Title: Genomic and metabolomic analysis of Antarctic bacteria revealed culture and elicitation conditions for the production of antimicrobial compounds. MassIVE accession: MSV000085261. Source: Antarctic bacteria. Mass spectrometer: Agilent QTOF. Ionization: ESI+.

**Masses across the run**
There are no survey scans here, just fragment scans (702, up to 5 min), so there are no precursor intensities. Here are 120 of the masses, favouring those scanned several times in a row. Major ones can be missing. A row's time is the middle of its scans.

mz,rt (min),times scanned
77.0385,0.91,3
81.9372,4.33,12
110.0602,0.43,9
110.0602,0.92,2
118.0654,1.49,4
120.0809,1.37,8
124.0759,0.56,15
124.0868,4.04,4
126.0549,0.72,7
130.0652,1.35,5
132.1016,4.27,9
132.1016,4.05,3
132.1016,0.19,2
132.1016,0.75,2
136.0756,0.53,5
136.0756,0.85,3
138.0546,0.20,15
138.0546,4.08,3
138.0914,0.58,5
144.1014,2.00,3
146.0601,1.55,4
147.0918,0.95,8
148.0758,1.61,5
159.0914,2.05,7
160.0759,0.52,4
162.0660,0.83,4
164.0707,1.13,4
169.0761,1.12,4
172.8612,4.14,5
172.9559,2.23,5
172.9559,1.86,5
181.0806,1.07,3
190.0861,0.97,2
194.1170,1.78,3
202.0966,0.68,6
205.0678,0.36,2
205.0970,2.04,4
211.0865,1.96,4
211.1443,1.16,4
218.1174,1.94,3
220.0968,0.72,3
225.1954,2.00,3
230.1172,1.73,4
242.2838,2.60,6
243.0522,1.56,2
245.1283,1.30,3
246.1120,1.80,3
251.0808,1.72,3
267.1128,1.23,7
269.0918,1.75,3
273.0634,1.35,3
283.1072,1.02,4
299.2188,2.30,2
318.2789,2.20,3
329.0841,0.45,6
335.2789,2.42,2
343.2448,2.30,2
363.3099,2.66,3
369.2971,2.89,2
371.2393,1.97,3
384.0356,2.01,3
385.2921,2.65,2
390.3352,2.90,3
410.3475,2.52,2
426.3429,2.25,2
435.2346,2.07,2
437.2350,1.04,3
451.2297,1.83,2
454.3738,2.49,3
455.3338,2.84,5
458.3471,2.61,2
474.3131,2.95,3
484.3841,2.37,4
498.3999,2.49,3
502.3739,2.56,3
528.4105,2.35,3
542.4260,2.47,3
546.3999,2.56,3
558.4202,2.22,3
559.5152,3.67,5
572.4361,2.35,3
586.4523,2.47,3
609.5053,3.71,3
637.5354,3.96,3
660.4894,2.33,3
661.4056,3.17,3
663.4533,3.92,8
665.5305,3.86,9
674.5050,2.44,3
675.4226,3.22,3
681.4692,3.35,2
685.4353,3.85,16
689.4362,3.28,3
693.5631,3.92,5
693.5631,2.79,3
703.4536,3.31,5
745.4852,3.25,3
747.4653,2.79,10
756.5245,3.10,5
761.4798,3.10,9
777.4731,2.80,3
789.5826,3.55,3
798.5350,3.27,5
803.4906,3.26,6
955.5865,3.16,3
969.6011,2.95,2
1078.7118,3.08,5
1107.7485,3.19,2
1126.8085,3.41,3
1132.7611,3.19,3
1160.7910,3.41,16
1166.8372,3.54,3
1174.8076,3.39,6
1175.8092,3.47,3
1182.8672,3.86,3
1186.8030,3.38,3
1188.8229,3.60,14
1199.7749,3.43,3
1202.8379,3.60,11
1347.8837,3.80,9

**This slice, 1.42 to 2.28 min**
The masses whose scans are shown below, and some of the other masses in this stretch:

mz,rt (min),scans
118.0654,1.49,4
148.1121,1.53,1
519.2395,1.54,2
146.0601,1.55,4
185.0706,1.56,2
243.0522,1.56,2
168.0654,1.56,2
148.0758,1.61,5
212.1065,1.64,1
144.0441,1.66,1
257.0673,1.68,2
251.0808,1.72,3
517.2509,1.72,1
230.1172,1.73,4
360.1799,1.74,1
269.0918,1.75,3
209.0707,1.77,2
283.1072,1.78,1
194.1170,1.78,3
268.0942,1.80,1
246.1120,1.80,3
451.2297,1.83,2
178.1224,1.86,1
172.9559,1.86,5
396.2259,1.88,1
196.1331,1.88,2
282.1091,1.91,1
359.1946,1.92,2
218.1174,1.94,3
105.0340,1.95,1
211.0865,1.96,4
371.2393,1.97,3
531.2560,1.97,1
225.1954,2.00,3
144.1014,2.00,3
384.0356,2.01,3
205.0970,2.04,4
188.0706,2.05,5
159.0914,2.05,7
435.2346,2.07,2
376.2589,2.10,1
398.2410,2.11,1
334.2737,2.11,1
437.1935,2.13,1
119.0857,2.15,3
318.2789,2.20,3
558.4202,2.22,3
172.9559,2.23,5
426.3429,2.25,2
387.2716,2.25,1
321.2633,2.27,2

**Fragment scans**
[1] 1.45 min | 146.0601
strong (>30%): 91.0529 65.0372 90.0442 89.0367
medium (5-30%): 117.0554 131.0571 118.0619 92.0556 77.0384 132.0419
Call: The ion is C9H8NO+. Class: Quinolines and derivatives. This scan alone may not settle the call.
Peaks: 65.0372 = C5H5+ (C4H3NO lost); 77.0384 = C6H5+ (C3H3NO lost); 89.0367 = C7H5+ (C2H3NO lost); 91.0529 = C7H7+ (C2HNO lost)

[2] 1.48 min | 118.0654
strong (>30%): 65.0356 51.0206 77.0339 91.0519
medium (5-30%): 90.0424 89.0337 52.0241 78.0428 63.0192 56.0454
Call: The ion is C8H8N+. This scan alone may not settle the call. Much of the strong signal is not assigned to this ion.

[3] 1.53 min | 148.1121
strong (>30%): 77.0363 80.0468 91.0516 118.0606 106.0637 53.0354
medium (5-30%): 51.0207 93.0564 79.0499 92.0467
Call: Best ion formula, uncertain: C10H14N+. Much of the strong signal is not assigned to this ion.

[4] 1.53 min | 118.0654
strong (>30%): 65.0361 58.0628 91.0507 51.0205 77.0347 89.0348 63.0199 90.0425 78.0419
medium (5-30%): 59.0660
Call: The ion is C8H8N+. This scan alone may not settle the call. Much of the strong signal is not assigned to this ion.

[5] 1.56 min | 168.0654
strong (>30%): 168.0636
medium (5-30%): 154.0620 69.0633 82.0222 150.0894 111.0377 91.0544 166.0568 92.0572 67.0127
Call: Best ion formula, uncertain: C8H10NO3+.

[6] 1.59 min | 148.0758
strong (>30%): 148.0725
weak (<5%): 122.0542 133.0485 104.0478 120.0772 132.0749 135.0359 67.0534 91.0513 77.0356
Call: No confident formula. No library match.

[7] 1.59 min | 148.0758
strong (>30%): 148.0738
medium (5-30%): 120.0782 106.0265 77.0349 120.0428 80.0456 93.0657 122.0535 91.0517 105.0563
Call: Best ion formula, uncertain: C9H10NO+.

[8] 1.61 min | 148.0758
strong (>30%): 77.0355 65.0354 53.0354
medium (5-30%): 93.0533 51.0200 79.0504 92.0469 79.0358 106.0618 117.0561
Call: Best ion formula, uncertain: C9H10NO+. Much of the strong signal is not assigned to this ion.

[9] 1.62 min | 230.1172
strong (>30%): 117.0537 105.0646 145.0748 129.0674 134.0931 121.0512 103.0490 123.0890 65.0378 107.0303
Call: Best ion formula, uncertain: C14H16NO2+. Much of the strong signal is not assigned to this ion.

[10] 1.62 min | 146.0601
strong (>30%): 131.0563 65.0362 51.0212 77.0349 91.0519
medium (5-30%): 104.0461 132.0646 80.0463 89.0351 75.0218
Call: Best ion formula, uncertain: C9H8NO+. This scan alone may not settle the call. Much of the strong signal is not assigned to this ion.

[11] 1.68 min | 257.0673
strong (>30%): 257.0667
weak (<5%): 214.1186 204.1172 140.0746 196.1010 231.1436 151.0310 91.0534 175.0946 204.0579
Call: Best ion formula, uncertain: C15H10N2NaO+. Another ion of the same compound would help confirm this.

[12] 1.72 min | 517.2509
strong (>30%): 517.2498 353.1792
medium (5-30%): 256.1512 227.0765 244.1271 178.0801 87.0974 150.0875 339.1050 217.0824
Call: No confident formula. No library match.

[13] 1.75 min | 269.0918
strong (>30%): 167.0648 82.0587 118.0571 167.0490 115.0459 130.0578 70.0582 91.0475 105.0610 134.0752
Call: The ion is C15H13N2O3+. This scan alone may not settle the call. Much of the strong signal is not assigned to this ion.

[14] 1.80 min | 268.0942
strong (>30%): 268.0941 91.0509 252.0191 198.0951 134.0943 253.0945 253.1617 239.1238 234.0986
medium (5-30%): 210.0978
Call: Best ion formula, uncertain: C14H15NNaO3+. Another ion of the same compound would help confirm this. Much of the strong signal is not assigned to this ion.

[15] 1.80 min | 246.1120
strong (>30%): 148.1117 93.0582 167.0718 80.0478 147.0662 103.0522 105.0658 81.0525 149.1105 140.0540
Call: Best ion formula, uncertain: C14H16NO3+. Much of the strong signal is not assigned to this ion.

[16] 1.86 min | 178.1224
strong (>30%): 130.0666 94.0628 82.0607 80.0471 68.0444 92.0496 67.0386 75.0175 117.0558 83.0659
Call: Best ion formula, uncertain: C11H16NO+. Much of the strong signal is not assigned to this ion.

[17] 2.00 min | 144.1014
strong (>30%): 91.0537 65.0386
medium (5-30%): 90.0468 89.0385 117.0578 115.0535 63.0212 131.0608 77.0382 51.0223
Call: The ion is C7H14NO2+.
Peaks: 51.0223 = C4H3+; 63.0212 = C5H3+; 65.0386 = C5H5+; 77.0382 = C6H5+; 91.0537 = C7H7+ (2 H2O + NH3 lost)

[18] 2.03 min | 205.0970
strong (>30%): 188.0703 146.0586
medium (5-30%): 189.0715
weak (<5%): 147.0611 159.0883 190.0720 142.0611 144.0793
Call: [M+H]+ of C11H12N2O2, probably Tryptophan, NC(Cc1c[nH]c2ccccc12)C(=O)O. Class: Indoles and derivatives.
Ranked candidates for C11H12N2O2 [M+H]+: Tryptophan, NC(Cc1c[nH]c2ccccc12)C(=O)O, p=0.84; not listed, p=0.16
Peaks: 146.0586 = C9H8NO+ (C2H5NO lost); 188.0703 = C11H10NO2+ (NH3 lost)

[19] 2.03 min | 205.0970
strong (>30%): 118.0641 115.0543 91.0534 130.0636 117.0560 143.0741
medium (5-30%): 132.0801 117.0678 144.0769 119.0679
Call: C11H13N2O2+; most likely C11H12N2O2 as [M+H]+. No structure assigned.
Peaks: 91.0534 = C7H7+; 115.0543 = C9H7+ (C2H6N2O2 lost); 118.0641 = C8H8N+ (C3H5NO2 lost); 130.0636 = C9H8N+ (C2H5NO2 lost); 132.0801 = C9H10N+ (C2H3NO2 lost)

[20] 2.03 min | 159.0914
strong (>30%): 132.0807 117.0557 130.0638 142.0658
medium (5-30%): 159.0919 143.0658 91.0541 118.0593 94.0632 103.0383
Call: C10H11N2+; most likely C10H10N2 as [M+H]+. No structure assigned.
Ranked candidates for C10H10N2 [M+H]+: 1,2,3,4-tetrahydropyrrolo[2,3-b]indole, c1ccc2c3c([nH]c2c1)NCC3, p=0.20; 4-(1H-pyridin-4-ylidene)-1H-pyridine, C1=CC(=C2C=CNC=C2)C=CN1, p=0.07; 3-(aziridin-2-yl)-1H-indole, c1ccc2c(C3CN3)c[nH]c2c1, p=0.05; 1,2,3,4-tetrahydropyrrolo[3,4-b]indole, c1ccc2c3c([nH]c2c1)CNC3, p=0.05; 2-(1H-indol-3-yl)ethanimine, N=CCc1c[nH]c2ccccc12, p=0.04; not listed, p=0.59
Peaks: 91.0541 = C7H7+ (C3H4N2 lost); 94.0632 = C6H8N+ (C4H3N lost); 130.0638 = C9H8N+ (CH3N lost); 132.0807 = C9H10N+ (HCN lost); 142.0658 = C10H8N+ (NH3 lost); 159.0919 = precursor

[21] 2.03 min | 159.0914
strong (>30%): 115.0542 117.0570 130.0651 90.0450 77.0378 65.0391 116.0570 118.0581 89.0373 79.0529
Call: C10H11N2+; most likely C10H10N2 as [M+H]+. No structure assigned.
Peaks: 65.0391 = C5H5+ (C5H6N2 lost); 77.0378 = C6H5+ (C4H6N2 lost); 79.0529 = C6H7+ (C4H4N2 lost); 89.0373 = C7H5+ (C3H6N2 lost); 115.0542 = C9H7+ (CH4N2 lost); 130.0651 = C9H8N+ (CH3N lost)

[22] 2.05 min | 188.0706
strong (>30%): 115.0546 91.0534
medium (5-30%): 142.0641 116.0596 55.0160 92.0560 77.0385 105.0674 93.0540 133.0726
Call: The ion is C11H10NO2+.
Peaks: 77.0385 = C6H5+; 91.0534 = C7H7+ (C4H3NO2 lost); 115.0546 = C9H7+ (C2H3NO2 lost); 142.0641 = C10H8N+ (CH2O2 lost)

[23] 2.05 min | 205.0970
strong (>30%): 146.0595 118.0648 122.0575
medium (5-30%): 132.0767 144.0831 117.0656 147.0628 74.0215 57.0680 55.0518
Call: C11H13N2O2+; most likely C11H12N2O2 as [M+H]+. No structure assigned. Class: Indoles and derivatives.
Ranked candidates for C11H12N2O2 [M+H]+: Tryptophan, NC(Cc1c[nH]c2ccccc12)C(=O)O, p=0.35; not listed, p=0.65
Peaks: 117.0656 = C4H9N2O2+ (C7H4 lost); 118.0648 = C8H8N+ (C3H5NO2 lost); 146.0595 = C9H8NO+ (C2H5NO lost)

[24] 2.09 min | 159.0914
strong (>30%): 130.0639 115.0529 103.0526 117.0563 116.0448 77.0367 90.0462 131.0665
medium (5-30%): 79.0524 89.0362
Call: C10H11N2+; most likely C10H10N2 as [M+H]+. No structure assigned.
Ranked candidates for C10H10N2 [M+H]+: 1,5-Naphthalenediamine, Nc1cccc2c(N)cccc12, p=0.07; 2-(7,7a-dihydro-1H-indol-3-yl)acetonitrile, N#CCC1=CNC2CC=CC=C12, p=0.03; not listed, p=0.90
Peaks: 77.0367 = C6H5+ (C4H6N2 lost); 79.0524 = C6H7+ (C4H4N2 lost); 103.0526 = C8H7+ (C2H4N2 lost); 115.0529 = C9H7+ (CH4N2 lost); 130.0639 = C9H8N+ (CH3N lost)

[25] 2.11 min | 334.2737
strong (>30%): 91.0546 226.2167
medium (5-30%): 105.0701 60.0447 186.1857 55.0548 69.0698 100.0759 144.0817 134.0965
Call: The ion is C21H36NO2+.
Peaks: 55.0548 = C4H7+; 60.0447 = C2H6NO+; 69.0698 = C5H9+; 91.0546 = C7H7+; 100.0759 = C5H10NO+; 105.0701 = C8H9+; 134.0965 = C9H12N+; 144.0817 = C10H10N+; 186.1857 = C11H24NO+; 226.2167 = C14H28NO+

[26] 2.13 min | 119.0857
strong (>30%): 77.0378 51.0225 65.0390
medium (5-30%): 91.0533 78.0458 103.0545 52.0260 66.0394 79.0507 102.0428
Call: The ion is C9H11+.
Peaks: 51.0225 = C4H3+ (C5H8 lost); 65.0390 = C5H5+ (C4H6 lost); 77.0378 = C6H5+ (C3H6 lost); 91.0533 = C7H7+ (C2H4 lost); 103.0545 = C8H7+ (CH4 lost)

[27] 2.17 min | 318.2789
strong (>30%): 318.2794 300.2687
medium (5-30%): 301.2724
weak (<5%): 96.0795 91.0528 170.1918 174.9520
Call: The ion is C21H36NO+.
Peaks: 91.0528 = C7H7+; 96.0795 = C6H10N+; 300.2687 = C21H34N+ (H2O lost); 318.2794 = precursor

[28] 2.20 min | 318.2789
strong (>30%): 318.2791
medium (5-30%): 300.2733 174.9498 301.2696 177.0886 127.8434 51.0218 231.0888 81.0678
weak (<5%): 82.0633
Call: The ion is C21H36NO+. This scan alone may not settle the call.

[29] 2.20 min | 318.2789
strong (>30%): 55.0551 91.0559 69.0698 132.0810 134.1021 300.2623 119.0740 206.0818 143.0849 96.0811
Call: Best ion formula, uncertain: C21H36NO+. This scan alone may not settle the call.
Peaks: 55.0551 = C4H7+; 69.0698 = C5H9+; 96.0811 = C6H10N+; 132.0810 = C9H10N+; 143.0849 = C11H11+

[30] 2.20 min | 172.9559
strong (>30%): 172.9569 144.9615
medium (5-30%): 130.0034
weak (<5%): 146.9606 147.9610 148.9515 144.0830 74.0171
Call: Reads as inorganic or metal-containing ion. This scan alone may not settle the call.

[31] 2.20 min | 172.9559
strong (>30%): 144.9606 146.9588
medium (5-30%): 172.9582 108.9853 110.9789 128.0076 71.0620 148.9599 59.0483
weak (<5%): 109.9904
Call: Reads as inorganic or metal-containing ion.

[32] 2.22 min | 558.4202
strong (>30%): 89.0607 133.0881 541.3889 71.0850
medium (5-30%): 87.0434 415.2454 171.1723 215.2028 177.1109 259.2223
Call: The ion is C27H60NO10+. Class: Organooxygen compounds.
Peaks: 71.0850 = C5H11+; 87.0434 = C4H7O2+; 89.0607 = C4H9O2+; 171.1723 = C11H23O+; 177.1109 = C8H17O4+; 541.3889 = C27H57O10+ (NH3 lost)

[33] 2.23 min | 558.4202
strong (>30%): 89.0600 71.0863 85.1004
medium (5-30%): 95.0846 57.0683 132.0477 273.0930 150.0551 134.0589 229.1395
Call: C27H60NO10+; most likely C27H56O10 as [M+NH4]+. No structure assigned.
Ranked candidates for C27H56O10 [M+NH4]+: CCCCCCCCCOCCOCCOCCOCCOCCOCCOCCOCCOCCO, p=0.38; CCCCCCCCCC(O)COCCOCCOCCOCCOCCOCCOCCOCCO, p=0.06; not listed, p=0.56
Peaks: 57.0683 = C4H9+; 71.0863 = C5H11+; 85.1004 = C6H13+; 89.0600 = C4H9O2+; 95.0846 = C7H11+; 150.0551 = C8H8NO2+

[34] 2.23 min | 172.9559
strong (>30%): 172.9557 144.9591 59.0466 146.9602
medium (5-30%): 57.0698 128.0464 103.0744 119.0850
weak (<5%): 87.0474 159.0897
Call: Reads as inorganic or metal-containing ion. This scan alone may not settle the call.

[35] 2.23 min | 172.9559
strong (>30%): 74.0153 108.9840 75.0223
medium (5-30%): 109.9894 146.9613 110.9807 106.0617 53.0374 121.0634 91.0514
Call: Reads as inorganic or metal-containing ion. This scan alone may not settle the call.

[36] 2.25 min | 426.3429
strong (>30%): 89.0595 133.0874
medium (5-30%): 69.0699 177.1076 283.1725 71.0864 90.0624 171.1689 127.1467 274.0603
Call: The ion is C21H48NO7+. Class: Organooxygen compounds.
Peaks: 69.0699 = C5H9+; 71.0864 = C5H11+; 89.0595 = C4H9O2+; 127.1467 = C9H19+; 283.1725 = C12H27O7+

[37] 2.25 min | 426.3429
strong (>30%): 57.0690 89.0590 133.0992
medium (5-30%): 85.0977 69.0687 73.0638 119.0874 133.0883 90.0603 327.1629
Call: C21H48NO7+; most likely C21H44O7 as [M+NH4]+. No structure assigned. Class: Organooxygen compounds. This scan alone may not settle the call.
Ranked candidates for C21H44O7 [M+NH4]+: CCCCCCCCCOCCOCCOCCOCCOCCOCCO, p=0.27; not listed, p=0.73
Peaks: 57.0690 = C4H9+; 69.0687 = C5H9+; 73.0638 = C4H9O+; 89.0590 = C4H9O2+; 133.0992 = C10H13+

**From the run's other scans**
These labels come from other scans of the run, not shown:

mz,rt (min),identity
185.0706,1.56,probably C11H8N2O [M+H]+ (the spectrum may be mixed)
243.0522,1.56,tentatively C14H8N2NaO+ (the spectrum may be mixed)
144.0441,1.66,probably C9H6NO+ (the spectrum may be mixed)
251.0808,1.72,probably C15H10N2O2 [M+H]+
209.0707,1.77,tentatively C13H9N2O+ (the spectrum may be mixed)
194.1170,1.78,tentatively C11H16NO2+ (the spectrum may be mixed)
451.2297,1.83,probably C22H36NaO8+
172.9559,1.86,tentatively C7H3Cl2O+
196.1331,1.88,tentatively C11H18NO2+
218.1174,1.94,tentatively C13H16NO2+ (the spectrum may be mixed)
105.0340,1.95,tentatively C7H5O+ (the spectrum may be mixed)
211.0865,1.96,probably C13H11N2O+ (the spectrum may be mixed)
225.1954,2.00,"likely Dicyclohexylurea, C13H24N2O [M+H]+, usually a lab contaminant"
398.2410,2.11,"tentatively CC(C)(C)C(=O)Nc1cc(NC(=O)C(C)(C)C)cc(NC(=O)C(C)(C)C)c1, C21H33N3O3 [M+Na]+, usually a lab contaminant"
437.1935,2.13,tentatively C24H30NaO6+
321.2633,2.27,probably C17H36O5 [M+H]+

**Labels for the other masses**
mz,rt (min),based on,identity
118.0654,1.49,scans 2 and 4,probably C8H8N+ (the spectrum may be mixed)
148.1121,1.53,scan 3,tentatively C10H14N+ (the spectrum may be mixed)
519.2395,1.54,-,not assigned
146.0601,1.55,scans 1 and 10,probably C9H8NO+
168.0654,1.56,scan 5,tentatively C8H10NO3+
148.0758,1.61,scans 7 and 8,tentatively C9H10NO+
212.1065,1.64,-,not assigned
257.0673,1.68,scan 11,tentatively C15H10N2NaO+
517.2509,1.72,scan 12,not assigned
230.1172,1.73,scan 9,tentatively C14H16NO2+ (the spectrum may be mixed)
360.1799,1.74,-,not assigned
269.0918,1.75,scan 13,probably C15H13N2O3+ (the spectrum may be mixed)
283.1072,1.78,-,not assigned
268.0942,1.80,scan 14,tentatively C14H15NNaO3+ (the spectrum may be mixed)
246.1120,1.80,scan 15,tentatively C14H16NO3+ (the spectrum may be mixed)
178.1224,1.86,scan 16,tentatively C11H16NO+ (the spectrum may be mixed)
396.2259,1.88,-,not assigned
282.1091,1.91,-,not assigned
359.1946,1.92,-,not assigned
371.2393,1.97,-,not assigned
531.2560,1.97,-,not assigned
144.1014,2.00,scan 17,C7H14NO2+
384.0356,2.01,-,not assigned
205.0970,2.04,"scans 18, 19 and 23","likely Tryptophan, C11H12N2O2 [M+H]+"
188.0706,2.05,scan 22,C11H10NO2+
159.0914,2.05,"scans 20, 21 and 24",probably C10H10N2 [M+H]+
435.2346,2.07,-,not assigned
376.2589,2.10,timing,"probably [M+H]+ of the molecule that gives 398.2410 (C21H33N3O3), usually a lab contaminant"
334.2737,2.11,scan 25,C21H36NO2+
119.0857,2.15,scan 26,C9H11+
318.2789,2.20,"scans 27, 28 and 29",C21H36NO+
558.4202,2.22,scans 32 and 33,probably C27H56O10 [M+NH4]+
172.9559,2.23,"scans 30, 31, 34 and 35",probably an inorganic or metal-containing ion
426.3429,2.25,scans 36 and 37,probably C21H44O7 [M+NH4]+
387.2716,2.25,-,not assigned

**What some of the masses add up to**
- At 2.11 min, 2 masses probably come from one molecule, tentatively CC(C)(C)C(=O)Nc1cc(NC(=O)C(C)(C)C)cc(NC(=O)C(C)(C)C)c1 (C21H33N3O3), usually a lab contaminant: 398.2410 [M+Na]+ and 376.2589 [M+H]+.